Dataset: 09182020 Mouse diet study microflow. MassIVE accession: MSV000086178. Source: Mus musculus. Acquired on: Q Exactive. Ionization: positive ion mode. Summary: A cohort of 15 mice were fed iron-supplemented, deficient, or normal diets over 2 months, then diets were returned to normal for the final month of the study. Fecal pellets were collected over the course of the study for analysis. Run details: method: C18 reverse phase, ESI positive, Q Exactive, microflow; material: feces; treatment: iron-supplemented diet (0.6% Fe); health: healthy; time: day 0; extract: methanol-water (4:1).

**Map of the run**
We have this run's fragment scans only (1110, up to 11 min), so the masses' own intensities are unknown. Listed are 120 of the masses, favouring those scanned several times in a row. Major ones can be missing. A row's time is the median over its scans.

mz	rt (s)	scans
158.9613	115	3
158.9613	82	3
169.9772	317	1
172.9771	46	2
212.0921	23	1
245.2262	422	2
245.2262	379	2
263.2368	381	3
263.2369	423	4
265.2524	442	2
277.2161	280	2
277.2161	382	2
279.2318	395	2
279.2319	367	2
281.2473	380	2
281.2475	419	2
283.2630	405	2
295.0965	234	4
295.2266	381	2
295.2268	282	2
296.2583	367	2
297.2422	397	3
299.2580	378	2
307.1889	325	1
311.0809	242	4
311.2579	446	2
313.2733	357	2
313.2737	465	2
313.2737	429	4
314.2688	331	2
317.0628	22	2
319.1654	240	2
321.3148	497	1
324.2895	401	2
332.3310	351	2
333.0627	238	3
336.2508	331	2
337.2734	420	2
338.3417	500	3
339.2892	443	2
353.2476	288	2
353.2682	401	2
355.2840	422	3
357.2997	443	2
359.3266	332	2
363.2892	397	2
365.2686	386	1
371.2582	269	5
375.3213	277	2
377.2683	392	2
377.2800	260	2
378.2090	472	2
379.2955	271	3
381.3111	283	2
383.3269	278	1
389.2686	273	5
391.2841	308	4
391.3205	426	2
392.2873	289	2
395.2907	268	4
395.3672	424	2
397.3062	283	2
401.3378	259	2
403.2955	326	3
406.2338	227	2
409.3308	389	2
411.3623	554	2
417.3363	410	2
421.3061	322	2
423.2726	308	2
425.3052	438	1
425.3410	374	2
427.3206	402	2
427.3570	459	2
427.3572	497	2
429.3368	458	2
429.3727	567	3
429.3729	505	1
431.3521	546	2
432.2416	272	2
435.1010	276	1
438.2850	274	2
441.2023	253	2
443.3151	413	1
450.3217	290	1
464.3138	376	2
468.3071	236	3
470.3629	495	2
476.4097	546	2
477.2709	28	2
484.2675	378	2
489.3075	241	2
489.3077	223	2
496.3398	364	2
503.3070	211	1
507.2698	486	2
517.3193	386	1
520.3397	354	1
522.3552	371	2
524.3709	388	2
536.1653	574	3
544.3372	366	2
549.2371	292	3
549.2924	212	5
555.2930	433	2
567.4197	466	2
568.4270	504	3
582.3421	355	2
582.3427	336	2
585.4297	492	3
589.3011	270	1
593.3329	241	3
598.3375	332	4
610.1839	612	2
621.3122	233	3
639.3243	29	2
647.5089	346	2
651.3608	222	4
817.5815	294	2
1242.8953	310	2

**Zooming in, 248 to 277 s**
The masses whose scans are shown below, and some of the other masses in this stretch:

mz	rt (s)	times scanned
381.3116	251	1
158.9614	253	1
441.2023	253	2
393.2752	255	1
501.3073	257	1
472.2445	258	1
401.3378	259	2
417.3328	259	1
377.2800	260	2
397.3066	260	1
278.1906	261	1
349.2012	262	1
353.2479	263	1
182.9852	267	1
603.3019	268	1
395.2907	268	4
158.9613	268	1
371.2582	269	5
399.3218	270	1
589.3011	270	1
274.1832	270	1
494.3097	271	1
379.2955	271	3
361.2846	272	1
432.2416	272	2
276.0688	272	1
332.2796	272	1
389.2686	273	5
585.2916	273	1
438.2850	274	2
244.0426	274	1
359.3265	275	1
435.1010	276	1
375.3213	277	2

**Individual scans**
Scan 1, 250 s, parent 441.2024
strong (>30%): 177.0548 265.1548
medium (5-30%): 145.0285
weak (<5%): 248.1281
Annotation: [M+H]+ of Diferuloyl putrescine (C24H28N2O6); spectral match. COc1cc(C=CC(=O)NCCCCNC(=O)C=Cc2ccc(O)c(OC)c2)ccc1O

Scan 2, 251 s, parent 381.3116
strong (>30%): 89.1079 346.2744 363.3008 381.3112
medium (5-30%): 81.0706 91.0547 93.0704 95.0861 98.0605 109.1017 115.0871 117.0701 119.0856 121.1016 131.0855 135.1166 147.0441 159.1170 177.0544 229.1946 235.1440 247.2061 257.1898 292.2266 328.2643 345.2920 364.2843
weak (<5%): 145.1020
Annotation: The ion is C22H41N2O3+. Confidence 0.95.
Possible structures for C22H40N2O3 [M+H]+ (probability):
- CCCCCC(O)C=CC1CCC(=O)C1CCCCC(=O)NCCCCN (in silico) (0.17)
- other (0.83)

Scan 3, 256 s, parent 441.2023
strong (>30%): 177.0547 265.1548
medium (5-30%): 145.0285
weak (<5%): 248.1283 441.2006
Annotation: [M+H]+ of Diferuloyl putrescine (C24H28N2O6); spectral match. COc1cc(C=CC(=O)NCCCCNC(=O)C=Cc2ccc(O)c(OC)c2)ccc1O

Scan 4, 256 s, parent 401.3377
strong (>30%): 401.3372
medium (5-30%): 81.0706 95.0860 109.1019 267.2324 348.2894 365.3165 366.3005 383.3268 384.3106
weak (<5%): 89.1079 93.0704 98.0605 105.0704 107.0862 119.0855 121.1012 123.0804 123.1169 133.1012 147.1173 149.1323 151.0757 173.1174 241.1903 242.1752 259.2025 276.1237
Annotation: Ion C22H45N2O4+, likely [M+H]+ of C22H44N2O4; structure open. Confidence 0.91.

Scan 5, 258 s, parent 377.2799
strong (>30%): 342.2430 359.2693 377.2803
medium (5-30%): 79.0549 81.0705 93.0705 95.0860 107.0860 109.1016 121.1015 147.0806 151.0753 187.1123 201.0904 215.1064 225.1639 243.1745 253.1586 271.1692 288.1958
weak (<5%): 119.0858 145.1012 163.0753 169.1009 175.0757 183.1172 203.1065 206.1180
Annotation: Ion C22H37N2O3+, likely [M+H]+ of C22H36N2O3; structure open. Confidence 0.74.

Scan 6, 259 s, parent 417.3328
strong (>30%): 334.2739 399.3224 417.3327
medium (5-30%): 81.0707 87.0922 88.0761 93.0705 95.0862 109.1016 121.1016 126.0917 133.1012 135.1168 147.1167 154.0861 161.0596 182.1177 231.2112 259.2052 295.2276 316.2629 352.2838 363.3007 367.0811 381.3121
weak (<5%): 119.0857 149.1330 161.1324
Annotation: C22H45N2O5+ fits the precursor's mass; [M+H]+ of C22H44N2O5. Structure not assigned.

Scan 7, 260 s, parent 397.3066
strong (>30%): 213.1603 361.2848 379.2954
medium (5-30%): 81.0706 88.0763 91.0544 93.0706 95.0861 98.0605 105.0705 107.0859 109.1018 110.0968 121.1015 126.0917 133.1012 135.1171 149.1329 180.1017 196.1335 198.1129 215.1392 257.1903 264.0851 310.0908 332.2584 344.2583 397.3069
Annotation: Formula C22H40N2O4 ([M+H]+), rings plus double bonds: 4. No structure assigned.

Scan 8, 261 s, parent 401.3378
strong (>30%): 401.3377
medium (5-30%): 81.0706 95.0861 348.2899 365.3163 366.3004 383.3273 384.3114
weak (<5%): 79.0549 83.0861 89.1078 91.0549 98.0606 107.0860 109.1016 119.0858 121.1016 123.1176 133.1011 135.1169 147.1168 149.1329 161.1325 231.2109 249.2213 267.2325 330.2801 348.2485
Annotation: Ion C22H45N2O4+, likely [M+H]+ of C22H44N2O4; structure open. Confidence 0.91.

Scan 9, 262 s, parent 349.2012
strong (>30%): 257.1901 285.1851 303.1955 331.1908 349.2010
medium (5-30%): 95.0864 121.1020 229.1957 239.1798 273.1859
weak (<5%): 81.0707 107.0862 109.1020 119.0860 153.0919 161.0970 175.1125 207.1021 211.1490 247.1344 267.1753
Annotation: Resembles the [M+H]+ spectrum of a known compound (CC1C(=O)OC2C1CCC1(C)C(=O)C(=O)C(O)C(C)C21, m/z 281.1384); the precursor differs by +C5H8. (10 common, 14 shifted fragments) That gives C20H28O5 ([M+H]+). The scaffold is a hypothesis.

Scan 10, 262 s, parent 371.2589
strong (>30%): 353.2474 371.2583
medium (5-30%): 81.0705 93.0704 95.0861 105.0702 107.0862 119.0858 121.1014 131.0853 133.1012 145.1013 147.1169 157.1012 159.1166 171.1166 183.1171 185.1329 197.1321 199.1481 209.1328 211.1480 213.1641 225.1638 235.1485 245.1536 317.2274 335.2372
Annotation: The ion is C24H35O3+. Confidence 1.00. Likely class: Steroids and steroid derivatives.

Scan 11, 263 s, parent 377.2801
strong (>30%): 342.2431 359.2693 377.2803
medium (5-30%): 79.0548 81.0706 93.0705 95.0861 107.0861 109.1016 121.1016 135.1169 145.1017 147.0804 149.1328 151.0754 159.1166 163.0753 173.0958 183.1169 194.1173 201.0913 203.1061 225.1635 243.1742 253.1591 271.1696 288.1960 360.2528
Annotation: Tentative composition C22H37N2O3+. Confidence 0.75.

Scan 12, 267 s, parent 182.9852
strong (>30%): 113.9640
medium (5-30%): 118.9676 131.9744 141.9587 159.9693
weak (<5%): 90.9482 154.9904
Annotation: Likely inorganic or metal-containing ion. Confidence 0.80.

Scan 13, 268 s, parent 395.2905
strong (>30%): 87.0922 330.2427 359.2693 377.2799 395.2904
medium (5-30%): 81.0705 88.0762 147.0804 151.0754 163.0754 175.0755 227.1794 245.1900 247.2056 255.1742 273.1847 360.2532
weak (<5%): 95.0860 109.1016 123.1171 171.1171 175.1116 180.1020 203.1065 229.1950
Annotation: Ion C22H39N2O4+, likely [M+H]+ of C22H38N2O4; structure open. Confidence 0.80.

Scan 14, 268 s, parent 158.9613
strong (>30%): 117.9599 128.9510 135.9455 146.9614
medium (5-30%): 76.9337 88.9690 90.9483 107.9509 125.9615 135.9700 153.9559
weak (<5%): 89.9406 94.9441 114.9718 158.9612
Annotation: Likely salt cluster ion. Confidence 0.80.

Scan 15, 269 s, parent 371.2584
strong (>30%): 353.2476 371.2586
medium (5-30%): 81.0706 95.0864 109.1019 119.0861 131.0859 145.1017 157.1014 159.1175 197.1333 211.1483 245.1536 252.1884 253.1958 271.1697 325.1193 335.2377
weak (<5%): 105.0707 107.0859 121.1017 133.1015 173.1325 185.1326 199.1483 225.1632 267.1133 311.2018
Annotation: The ion is C24H35O3+. Confidence 1.00.

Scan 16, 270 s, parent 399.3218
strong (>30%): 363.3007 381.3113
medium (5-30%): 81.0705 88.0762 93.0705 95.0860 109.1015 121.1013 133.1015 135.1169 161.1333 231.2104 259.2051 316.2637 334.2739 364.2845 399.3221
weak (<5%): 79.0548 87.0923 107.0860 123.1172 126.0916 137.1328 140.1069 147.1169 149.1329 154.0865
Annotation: Ion C22H43N2O4+, likely [M+H]+ of C22H42N2O4; structure open. Confidence 0.78.

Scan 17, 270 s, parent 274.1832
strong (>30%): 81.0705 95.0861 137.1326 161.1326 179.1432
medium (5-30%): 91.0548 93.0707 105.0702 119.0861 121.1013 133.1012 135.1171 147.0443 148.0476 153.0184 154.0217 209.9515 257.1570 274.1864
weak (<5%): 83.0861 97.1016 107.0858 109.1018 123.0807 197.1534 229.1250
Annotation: The ion is C14H28NO2S+. Confidence 0.96.

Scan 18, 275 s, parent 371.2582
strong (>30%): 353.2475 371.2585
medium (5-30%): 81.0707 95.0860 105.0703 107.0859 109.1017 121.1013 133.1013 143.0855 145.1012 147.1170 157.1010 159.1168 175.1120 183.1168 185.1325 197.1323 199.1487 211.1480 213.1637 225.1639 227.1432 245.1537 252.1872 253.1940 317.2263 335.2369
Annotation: The ion is C24H35O3+. Confidence 1.00.

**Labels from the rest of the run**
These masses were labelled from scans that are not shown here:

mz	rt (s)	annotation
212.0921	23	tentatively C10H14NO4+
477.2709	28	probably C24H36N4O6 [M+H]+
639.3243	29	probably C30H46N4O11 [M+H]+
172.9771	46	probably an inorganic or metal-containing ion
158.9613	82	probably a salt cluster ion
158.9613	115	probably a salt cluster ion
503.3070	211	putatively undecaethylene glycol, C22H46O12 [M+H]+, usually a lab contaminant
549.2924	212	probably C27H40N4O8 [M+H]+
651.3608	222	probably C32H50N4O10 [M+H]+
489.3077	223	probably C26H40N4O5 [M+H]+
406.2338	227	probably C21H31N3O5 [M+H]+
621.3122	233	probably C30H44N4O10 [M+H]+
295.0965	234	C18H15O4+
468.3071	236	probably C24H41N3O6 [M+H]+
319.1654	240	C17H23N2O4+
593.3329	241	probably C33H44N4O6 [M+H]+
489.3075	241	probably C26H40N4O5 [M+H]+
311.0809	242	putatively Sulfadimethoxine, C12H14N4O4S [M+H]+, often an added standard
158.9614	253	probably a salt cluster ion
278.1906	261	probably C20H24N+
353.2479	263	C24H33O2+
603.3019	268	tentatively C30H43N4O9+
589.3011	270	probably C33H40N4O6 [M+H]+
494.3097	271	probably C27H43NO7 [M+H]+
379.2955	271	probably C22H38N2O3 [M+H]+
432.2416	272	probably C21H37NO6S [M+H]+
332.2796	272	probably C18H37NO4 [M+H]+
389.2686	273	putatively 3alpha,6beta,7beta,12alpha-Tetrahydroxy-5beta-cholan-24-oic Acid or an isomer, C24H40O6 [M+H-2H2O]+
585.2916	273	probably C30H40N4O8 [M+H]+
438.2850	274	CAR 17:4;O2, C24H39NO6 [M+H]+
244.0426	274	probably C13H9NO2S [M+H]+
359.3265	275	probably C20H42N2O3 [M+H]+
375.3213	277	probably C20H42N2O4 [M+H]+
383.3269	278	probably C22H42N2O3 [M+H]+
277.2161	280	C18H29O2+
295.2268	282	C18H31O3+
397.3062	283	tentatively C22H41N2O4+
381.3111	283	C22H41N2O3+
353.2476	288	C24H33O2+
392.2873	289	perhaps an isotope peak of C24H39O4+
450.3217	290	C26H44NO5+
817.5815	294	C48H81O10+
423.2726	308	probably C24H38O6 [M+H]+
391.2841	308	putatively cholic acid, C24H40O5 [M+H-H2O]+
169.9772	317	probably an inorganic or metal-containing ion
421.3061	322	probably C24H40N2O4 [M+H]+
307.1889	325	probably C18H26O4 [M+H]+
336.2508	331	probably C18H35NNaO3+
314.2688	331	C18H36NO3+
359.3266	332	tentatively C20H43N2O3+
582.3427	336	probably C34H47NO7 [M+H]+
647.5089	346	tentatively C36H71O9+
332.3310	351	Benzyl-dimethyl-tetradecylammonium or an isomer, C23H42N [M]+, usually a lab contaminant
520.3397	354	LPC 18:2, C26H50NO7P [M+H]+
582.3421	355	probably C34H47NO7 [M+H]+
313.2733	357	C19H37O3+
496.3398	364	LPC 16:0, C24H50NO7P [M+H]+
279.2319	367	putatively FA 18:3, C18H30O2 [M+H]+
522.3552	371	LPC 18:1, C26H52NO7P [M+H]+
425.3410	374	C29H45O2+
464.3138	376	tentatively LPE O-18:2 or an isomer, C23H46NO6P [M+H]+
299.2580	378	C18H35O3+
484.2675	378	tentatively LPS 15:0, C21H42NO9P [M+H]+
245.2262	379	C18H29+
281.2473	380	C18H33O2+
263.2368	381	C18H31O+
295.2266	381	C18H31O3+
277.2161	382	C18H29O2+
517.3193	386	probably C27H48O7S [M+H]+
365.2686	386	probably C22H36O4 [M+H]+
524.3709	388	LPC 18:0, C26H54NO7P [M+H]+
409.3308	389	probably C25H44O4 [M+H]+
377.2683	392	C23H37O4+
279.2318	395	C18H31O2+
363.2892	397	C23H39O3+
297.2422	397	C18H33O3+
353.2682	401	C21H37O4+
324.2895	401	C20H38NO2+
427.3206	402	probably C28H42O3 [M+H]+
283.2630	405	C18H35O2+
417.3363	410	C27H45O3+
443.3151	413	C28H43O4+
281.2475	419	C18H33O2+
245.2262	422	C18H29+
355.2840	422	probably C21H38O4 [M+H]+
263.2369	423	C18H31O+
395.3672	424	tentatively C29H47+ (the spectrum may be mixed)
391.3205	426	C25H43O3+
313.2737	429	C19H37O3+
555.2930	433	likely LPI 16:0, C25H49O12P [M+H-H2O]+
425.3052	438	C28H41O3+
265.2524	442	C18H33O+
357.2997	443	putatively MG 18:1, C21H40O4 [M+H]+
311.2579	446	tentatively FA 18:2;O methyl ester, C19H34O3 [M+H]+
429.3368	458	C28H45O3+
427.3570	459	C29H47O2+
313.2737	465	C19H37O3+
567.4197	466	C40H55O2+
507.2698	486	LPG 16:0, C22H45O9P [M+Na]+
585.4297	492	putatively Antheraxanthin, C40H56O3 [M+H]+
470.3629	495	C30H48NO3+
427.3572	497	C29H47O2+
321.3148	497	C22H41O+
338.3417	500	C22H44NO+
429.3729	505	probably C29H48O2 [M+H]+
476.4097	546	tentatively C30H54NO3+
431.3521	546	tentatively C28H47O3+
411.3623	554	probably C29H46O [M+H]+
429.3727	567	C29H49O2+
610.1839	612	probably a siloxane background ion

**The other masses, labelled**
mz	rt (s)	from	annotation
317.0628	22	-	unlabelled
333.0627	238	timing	probably [M+Na]+ of the molecule that gives 311.0809 (putatively Sulfadimethoxine), often an added standard
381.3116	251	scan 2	C22H41N2O3+
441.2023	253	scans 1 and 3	putatively Diferuloyl putrescine, C24H28N2O6 [M+H]+
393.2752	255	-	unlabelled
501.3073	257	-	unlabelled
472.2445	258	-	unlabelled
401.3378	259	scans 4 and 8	probably C22H44N2O4 [M+H]+
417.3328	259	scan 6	probably C22H44N2O5 [M+H]+
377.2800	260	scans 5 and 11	probably C22H36N2O3 [M+H]+
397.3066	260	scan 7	probably C22H40N2O4 [M+H]+
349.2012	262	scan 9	probably C20H28O5 [M+H]+
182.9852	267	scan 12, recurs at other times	probably an inorganic or metal-containing ion (perhaps background, or a peak's tail)
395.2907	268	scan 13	probably C22H38N2O4 [M+H]+
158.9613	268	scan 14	probably a salt cluster ion
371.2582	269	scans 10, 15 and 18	C24H35O3+
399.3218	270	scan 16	probably C22H42N2O4 [M+H]+
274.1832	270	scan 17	C14H28NO2S+
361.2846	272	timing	probably [M+H-H2O]+ of the molecule that gives 379.2955 (C22H38N2O3)
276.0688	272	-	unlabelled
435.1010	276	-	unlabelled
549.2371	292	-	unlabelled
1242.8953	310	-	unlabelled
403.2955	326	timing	probably [M+H-H2O]+ of the molecule that gives 421.3061 (C24H40N2O4)
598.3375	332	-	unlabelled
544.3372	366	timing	probably [M+Na]+ of the molecule that gives 522.3552 (LPC 18:1)
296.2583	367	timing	probably [M+NH4]+ of the molecule that gives 279.2319 (putatively FA 18:3)
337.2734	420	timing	probably [M+H-H2O]+ of the molecule that gives 355.2840 (C21H38O4)
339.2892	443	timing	probably [M+H-H2O]+ of the molecule that gives 357.2997 (putatively MG 18:1)
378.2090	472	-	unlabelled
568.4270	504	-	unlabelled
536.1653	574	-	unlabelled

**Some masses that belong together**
- At 242 s, 2 masses probably come from one molecule, putatively Sulfadimethoxine (C12H14N4O4S), often an added standard: 311.0809 [M+H]+ and 333.0627 [M+Na]+.
- At 271 s, 2 masses probably come from one molecule, C22H38N2O3: 379.2955 [M+H]+ and 361.2846 [M+H-H2O]+.
- At 322 s, 2 masses probably come from one molecule, C24H40N2O4: 421.3061 [M+H]+ and 403.2955 [M+H-H2O]+.
- At 367 s, 2 masses probably come from one molecule, putatively FA 18:3 (C18H30O2): 279.2319 [M+H]+ and 296.2583 [M+NH4]+.
- At 371 s, 2 masses probably come from one molecule, LPC 18:1 (C26H52NO7P): 522.3552 [M+H]+ and 544.3372 [M+Na]+.
- At 422 s, 2 masses probably come from one molecule, C21H38O4: 355.2840 [M+H]+ and 337.2734 [M+H-H2O]+.
- At 443 s, 2 masses probably come from one molecule, putatively MG 18:1 (C21H40O4): 357.2997 [M+H]+ and 339.2892 [M+H-H2O]+.